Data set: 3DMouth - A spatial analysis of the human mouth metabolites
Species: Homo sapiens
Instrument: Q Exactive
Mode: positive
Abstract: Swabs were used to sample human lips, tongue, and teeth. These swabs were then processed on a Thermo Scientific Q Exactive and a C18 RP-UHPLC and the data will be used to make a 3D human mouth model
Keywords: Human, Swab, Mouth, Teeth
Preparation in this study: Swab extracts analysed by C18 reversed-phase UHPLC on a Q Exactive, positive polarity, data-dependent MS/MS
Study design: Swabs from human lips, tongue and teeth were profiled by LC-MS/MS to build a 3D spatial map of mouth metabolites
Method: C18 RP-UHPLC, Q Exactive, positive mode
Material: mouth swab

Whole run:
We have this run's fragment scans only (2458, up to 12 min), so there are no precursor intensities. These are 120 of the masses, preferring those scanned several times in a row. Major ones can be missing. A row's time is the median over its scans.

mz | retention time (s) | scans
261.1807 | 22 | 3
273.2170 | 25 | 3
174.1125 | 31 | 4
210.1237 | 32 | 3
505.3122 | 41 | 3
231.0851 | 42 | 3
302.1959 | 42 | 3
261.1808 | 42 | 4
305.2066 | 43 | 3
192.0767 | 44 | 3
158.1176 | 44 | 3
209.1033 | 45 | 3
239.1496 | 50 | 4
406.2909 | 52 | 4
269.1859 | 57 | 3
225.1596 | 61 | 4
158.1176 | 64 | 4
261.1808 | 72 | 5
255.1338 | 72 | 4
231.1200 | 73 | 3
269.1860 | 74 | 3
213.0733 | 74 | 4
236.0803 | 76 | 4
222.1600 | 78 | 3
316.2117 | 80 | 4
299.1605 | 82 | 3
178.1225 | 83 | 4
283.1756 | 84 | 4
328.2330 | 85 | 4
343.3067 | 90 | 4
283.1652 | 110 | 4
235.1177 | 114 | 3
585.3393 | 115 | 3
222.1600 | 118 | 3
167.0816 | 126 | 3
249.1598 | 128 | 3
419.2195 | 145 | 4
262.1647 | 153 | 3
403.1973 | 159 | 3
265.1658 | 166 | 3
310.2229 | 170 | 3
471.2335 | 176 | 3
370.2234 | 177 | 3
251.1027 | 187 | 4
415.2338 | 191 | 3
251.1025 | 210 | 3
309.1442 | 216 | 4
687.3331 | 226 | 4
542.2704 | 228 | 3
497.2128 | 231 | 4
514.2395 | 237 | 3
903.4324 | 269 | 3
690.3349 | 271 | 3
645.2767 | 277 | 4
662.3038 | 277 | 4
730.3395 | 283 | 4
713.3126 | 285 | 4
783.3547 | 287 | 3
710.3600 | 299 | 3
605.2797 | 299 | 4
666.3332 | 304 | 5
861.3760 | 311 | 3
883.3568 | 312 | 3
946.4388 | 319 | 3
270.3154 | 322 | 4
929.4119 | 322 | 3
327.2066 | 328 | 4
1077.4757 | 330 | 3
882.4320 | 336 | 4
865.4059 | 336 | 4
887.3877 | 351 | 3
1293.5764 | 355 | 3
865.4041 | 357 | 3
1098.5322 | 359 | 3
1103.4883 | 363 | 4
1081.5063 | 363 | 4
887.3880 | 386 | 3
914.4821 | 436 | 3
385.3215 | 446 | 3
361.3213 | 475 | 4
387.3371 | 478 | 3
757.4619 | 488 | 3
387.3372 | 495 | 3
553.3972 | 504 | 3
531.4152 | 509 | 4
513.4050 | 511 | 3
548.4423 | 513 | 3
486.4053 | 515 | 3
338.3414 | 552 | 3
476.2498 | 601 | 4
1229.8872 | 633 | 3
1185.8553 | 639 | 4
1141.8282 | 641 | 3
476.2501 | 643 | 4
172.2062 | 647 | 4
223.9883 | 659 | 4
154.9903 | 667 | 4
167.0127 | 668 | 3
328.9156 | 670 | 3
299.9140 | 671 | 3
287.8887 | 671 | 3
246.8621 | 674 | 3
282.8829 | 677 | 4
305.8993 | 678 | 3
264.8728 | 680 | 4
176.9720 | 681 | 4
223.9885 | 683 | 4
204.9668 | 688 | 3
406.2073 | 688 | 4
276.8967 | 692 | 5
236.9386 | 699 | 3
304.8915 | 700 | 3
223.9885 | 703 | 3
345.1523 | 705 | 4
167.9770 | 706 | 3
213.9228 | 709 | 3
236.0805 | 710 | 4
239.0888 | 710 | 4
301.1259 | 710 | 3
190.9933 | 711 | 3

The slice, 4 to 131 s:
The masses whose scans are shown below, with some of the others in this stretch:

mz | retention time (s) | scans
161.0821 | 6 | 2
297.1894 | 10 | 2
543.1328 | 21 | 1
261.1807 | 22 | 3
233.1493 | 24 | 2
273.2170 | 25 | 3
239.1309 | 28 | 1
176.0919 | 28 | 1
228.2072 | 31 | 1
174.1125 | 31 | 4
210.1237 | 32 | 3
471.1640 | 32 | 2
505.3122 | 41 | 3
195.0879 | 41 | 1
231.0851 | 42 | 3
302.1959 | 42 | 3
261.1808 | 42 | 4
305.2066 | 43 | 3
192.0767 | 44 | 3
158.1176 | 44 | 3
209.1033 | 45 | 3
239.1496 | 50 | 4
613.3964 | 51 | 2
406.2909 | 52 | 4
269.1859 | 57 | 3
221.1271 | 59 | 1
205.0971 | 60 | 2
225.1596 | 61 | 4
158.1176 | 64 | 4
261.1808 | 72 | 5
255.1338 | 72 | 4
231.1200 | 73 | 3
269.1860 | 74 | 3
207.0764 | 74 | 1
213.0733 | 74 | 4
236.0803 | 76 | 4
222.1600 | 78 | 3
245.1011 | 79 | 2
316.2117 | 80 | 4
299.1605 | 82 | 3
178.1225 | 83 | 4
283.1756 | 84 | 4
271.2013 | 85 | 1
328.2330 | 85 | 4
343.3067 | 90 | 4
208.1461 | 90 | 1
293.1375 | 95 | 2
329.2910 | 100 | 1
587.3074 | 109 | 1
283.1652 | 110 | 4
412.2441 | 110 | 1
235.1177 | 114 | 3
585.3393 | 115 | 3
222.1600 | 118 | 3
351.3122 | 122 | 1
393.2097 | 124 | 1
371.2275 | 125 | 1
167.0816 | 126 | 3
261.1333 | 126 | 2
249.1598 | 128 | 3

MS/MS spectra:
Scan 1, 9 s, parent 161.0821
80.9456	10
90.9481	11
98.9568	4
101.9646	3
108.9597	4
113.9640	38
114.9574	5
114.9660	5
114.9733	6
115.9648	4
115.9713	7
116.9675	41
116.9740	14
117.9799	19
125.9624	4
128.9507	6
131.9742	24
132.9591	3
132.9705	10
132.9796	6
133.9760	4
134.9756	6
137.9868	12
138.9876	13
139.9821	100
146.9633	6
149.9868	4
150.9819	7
Reads as inorganic or metal-containing ion.

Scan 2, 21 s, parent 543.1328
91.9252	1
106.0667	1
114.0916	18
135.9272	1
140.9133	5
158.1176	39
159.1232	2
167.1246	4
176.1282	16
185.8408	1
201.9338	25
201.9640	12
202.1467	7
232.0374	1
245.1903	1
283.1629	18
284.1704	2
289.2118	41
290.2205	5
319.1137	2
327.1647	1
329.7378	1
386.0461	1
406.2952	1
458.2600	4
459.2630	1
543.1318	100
Ion formula probably C25H27ClF3N2O4S+.
Peak assignments: 543.1318 C25H27ClF3N2O4S+ precursor | 176.1282 C8H18NO3+ | 158.1176 C8H16NO2+ | 114.0916 C6H12NO+

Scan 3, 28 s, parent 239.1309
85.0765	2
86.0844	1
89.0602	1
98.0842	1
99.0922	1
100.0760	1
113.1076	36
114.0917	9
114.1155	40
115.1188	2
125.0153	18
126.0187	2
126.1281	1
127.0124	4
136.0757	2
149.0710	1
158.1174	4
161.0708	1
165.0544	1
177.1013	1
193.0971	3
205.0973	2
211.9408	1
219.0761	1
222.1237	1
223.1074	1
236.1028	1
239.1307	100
Fragments with one fitting formula: 113.1076 C6H13N2+, 85.0765 C4H9N2+. Tentative formulas, best first: C13H20ClN2+, score 0.21.

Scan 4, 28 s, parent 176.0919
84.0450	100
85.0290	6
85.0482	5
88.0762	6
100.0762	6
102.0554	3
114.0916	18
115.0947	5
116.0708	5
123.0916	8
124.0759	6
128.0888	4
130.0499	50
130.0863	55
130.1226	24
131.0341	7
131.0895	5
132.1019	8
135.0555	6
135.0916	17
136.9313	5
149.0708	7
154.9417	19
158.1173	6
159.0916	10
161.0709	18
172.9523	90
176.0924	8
[M+H]+ of C7H13NO4; best candidate, uncertain: Poly(gamma-ethyl L-glutamate), CCOC(=O)CCC(N)C(=O)O.
Peak assignments: 176.0924 C7H14NO4+ precursor | 132.1019 C6H14NO2+ loss of CO2 | 131.0341 C5H7O4+ loss of C2H7N | 130.0863 C6H12NO2+ loss of CH2O2 | 130.0499 C5H8NO3+ loss of C2H6O | 116.0708 C5H10NO2+ loss of C2H4O2 | 114.0916 C6H12NO+ loss of CH2O3 | 100.0762 C5H10NO+ loss of C2H4O3 | 88.0762 C4H10NO+ loss of C3H4O3 | 85.0290 C4H5O2+ loss of C3H9NO2 | 84.0450 C4H6NO+ loss of C3H8O3
Candidates for C7H13NO4 [M+H]+, with the chance of each: Poly(gamma-ethyl L-glutamate), CCOC(=O)CCC(N)C(=O)O (0.52) | something else (0.48)

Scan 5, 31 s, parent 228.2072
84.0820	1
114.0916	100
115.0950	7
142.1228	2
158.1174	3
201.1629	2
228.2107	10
Ion formula probably C12H26N3O+.
Peak assignments: 114.0916 C6H12NO+

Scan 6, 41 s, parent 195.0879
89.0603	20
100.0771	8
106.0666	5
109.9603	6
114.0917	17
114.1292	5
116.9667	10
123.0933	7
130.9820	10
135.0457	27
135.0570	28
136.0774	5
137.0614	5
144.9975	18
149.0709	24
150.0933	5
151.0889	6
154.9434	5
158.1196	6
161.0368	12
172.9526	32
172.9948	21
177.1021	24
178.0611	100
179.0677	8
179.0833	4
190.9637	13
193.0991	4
Composition C8H11N4O2+; not identified further.

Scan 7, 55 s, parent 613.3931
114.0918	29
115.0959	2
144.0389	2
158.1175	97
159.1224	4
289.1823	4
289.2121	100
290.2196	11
Unassigned.

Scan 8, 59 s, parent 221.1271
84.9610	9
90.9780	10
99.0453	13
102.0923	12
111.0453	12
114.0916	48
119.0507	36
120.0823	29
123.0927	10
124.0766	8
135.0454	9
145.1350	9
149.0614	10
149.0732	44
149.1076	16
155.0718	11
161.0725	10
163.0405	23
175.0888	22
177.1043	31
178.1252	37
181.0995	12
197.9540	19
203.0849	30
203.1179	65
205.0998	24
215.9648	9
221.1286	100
Ion formula probably C12H17N2O2+. This ion alone may not settle the call.

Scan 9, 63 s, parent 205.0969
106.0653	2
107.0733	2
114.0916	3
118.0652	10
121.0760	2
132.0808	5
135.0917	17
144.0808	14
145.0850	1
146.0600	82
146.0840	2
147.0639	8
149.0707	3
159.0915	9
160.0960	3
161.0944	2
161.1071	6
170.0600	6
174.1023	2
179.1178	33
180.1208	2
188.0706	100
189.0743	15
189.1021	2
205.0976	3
Likely Tryptophan, NC(Cc1c[nH]c2ccccc12)C(=O)O (C11H12N2O2, [M+H]+). Likely class: Indoles and derivatives.
Peak assignments: 205.0976 C11H13N2O2+ precursor | 188.0706 C11H10NO2+ loss of NH3 | 170.0600 C11H8NO+ loss of H2O + NH3 | 161.1071 C10H13N2+ loss of CO2 | 159.0915 C10H11N2+ tryptophan immonium | 146.0600 C9H8NO+ loss of C2H5NO | 144.0808 C10H10N+ loss of CH3NO2 | 135.0917 C8H11N2+ loss of C3H2O2 | 132.0808 C9H10N+ from *Cc1c[nH]c2ccccc12 | 118.0652 C8H8N+ from *c1c[nH]c2ccccc12
Candidates for C11H12N2O2 [M+H]+, with the chance of each: Tryptophan, NC(Cc1c[nH]c2ccccc12)C(=O)O (0.82) | something else (0.18)

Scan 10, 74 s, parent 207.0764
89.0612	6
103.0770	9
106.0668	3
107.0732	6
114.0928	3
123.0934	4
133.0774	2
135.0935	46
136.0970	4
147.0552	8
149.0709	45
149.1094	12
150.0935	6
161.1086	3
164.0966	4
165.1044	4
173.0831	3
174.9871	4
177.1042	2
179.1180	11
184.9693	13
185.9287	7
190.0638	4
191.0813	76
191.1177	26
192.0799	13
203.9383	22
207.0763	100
Ion formula probably C10H11N2O3+. The call may need more than this one scan.

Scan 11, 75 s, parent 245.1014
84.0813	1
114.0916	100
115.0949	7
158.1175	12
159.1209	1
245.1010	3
Ion formula probably C10H14N4NaO2+. A better scan would help confirm this.
Peak assignments: 245.1010 C10H14N4NaO2+ precursor | 114.0916 C6H12NO+

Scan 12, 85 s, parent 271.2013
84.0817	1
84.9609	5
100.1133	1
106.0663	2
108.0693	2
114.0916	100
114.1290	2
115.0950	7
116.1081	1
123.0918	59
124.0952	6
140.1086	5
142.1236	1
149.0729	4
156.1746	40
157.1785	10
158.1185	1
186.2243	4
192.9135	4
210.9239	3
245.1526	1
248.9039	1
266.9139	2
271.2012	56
Ion formula probably C14H27N2O3+.
Peak assignments: 271.2012 C14H27N2O3+ precursor | 156.1746 C10H22N+ | 140.1086 C8H14NO+ | 123.0918 C7H11N2+ | 114.0916 C6H12NO+

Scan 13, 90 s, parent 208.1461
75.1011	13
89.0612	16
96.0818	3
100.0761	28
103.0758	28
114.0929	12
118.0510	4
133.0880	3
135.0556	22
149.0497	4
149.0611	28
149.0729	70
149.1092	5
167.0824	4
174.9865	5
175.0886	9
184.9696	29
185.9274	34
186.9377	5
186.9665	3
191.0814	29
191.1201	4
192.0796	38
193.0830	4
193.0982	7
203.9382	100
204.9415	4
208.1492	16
Neutral losses: C3H9N to 149.0729. Fragments with one fitting formula: 114.0929 C6H12NO+.

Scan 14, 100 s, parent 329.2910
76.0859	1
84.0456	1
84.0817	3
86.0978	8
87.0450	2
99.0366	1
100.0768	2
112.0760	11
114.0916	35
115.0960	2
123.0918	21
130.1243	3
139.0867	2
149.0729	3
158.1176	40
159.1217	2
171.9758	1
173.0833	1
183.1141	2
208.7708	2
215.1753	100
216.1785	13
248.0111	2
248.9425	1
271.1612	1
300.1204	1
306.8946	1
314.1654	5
Fragments with one fitting formula: 123.0918 C7H11N2+, 86.0978 C5H12N+. Tentative formulas, best first: C17H37N4O2+, score 0.19.

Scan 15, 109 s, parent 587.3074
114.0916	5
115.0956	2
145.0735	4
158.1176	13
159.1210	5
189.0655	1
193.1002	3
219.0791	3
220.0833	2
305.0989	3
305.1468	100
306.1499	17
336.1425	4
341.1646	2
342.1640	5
Likely formula C14H22N2O4 ([2M+Na]+, ion C28H44N4NaO8+). This ion alone may not settle the call.
Peak assignments: 342.1640 C13H25N3NaO6+ | 158.1176 C8H16NO2+ | 114.0916 C6H12NO+

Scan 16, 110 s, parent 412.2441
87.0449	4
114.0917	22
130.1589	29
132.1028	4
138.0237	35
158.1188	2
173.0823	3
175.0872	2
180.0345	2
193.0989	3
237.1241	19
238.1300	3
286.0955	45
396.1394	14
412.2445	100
Fragments with one fitting formula: 158.1188 C8H16NO2+, 132.1028 C6H14NO2+, 130.1589 C8H20N+, 87.0449 C4H7O2+. Tentative formulas, best first: C18H39NO7P+, score 0.12.

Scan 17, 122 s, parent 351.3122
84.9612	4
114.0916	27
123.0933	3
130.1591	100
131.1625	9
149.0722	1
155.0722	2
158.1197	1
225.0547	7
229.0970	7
Fragments with one fitting formula: 130.1591 C8H20N+. Tentative formulas, best first: C20H39N4O+, score 0.13.

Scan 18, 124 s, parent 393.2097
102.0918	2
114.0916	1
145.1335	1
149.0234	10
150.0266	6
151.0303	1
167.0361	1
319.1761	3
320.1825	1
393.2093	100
[M+Na]+ of C16H34O9; best candidate, uncertain: Octaethylene glycol, OCCOCCOCCOCCOCCOCCOCCOCCO. This ion alone may not settle the call.
Peak assignments: 393.2093 C16H34NaO9+ precursor | 319.1761 C15H27O7+ | 149.0234 C8H5O3+

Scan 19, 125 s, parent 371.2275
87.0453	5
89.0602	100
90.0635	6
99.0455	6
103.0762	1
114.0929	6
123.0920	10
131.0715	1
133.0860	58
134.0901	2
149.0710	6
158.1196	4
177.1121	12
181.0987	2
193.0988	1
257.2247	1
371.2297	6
Elutes with scan 18, and together they fit one molecule, C16H34O9, as [M+Na]+ there and [M+H]+ here. Likely Octaethylene glycol, OCCOCCOCCOCCOCCOCCOCCOCCO (C16H34O9, [M+H]+).
Peak assignments: 371.2297 C16H35O9+ precursor | 177.1121 C8H17O4+ from *CCOCCOCCOCCO | 133.0860 C6H13O3+ from *CCOCCOCCO | 99.0455 C5H7O2+ | 89.0602 C4H9O2+ from *CCOCCO | 87.0453 C4H7O2+
Candidates for C16H34O9 [M+H]+, with the chance of each: Octaethylene glycol, OCCOCCOCCOCCOCCOCCOCCOCCO (0.90) | something else (0.10)

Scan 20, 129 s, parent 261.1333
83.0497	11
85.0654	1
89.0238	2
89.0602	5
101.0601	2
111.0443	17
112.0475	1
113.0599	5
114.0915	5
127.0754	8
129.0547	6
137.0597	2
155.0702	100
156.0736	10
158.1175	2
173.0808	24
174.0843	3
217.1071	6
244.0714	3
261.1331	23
Reads as magnesium adduct ion (MgC12H19N3O2+).

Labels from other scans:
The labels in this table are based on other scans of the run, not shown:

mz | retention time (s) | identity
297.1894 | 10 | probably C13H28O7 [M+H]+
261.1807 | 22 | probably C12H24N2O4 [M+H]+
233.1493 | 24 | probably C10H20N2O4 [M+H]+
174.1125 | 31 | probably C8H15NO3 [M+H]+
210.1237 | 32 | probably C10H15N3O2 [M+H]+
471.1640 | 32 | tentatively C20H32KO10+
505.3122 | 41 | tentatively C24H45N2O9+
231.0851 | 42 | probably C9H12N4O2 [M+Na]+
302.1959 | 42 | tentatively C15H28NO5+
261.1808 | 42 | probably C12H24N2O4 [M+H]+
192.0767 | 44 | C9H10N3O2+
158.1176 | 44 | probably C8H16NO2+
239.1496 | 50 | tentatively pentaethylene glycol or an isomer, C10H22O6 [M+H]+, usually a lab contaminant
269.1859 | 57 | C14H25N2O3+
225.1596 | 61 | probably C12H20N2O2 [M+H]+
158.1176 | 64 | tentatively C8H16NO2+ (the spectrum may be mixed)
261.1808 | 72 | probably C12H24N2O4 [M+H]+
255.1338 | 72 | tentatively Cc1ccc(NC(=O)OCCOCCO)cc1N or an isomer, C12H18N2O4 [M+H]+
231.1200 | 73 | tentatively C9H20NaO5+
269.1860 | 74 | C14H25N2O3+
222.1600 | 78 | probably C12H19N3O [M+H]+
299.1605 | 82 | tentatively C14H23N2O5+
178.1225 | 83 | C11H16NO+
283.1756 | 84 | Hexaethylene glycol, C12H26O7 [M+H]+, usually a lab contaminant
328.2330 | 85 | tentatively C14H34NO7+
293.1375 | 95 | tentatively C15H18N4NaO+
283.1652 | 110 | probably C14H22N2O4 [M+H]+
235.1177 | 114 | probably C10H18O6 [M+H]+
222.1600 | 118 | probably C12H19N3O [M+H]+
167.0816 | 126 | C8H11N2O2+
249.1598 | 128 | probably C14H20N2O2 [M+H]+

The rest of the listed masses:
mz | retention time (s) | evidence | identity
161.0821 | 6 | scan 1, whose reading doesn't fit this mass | unknown
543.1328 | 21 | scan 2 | tentatively C25H27ClF3N2O4S+
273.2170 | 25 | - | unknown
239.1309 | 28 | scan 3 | unknown
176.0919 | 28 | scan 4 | tentatively Poly(gamma-ethyl L-glutamate), C7H13NO4 [M+H]+
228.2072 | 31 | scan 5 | tentatively C12H26N3O+
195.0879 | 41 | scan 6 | probably C8H11N4O2+
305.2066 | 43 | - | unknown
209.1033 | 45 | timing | probably [M+H]+ of the molecule that gives 231.0851 (C9H12N4O2)
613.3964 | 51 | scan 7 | unknown
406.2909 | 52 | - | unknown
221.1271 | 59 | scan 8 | tentatively C12H17N2O2+
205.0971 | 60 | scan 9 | likely Tryptophan, C11H12N2O2 [M+H]+
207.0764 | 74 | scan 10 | tentatively C10H11N2O3+
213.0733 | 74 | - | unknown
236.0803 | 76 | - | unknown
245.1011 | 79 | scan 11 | tentatively C10H14N4NaO2+
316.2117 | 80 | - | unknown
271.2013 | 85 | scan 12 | tentatively C14H27N2O3+
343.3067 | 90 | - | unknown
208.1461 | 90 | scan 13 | unknown
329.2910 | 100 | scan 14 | unknown
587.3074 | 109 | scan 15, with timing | probably [2M+Na]+ of the molecule that gives 283.1652 (C14H22N2O4)
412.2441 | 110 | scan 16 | unknown
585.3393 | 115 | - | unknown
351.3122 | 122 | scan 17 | unknown
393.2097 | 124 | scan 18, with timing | probably [M+Na]+ of the molecule that gives 371.2275 (likely Octaethylene glycol), usually a lab contaminant
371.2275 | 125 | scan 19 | likely Octaethylene glycol, C16H34O9 [M+H]+, usually a lab contaminant
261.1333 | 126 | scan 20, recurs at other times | probably a magnesium adduct ion (perhaps background, or a peak's tail)

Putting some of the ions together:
- At 42 s, 2 masses probably come from one molecule, C9H12N4O2: 231.0851 [M+Na]+ and 209.1033 [M+H]+.
- At 110 s, 2 masses probably come from one molecule, C14H22N2O4: 283.1652 [M+H]+ and 587.3074 [2M+Na]+.
- At 125 s, 2 masses probably come from one molecule, likely Octaethylene glycol (C16H34O9), usually a lab contaminant: 371.2275 [M+H]+ and 393.2097 [M+Na]+.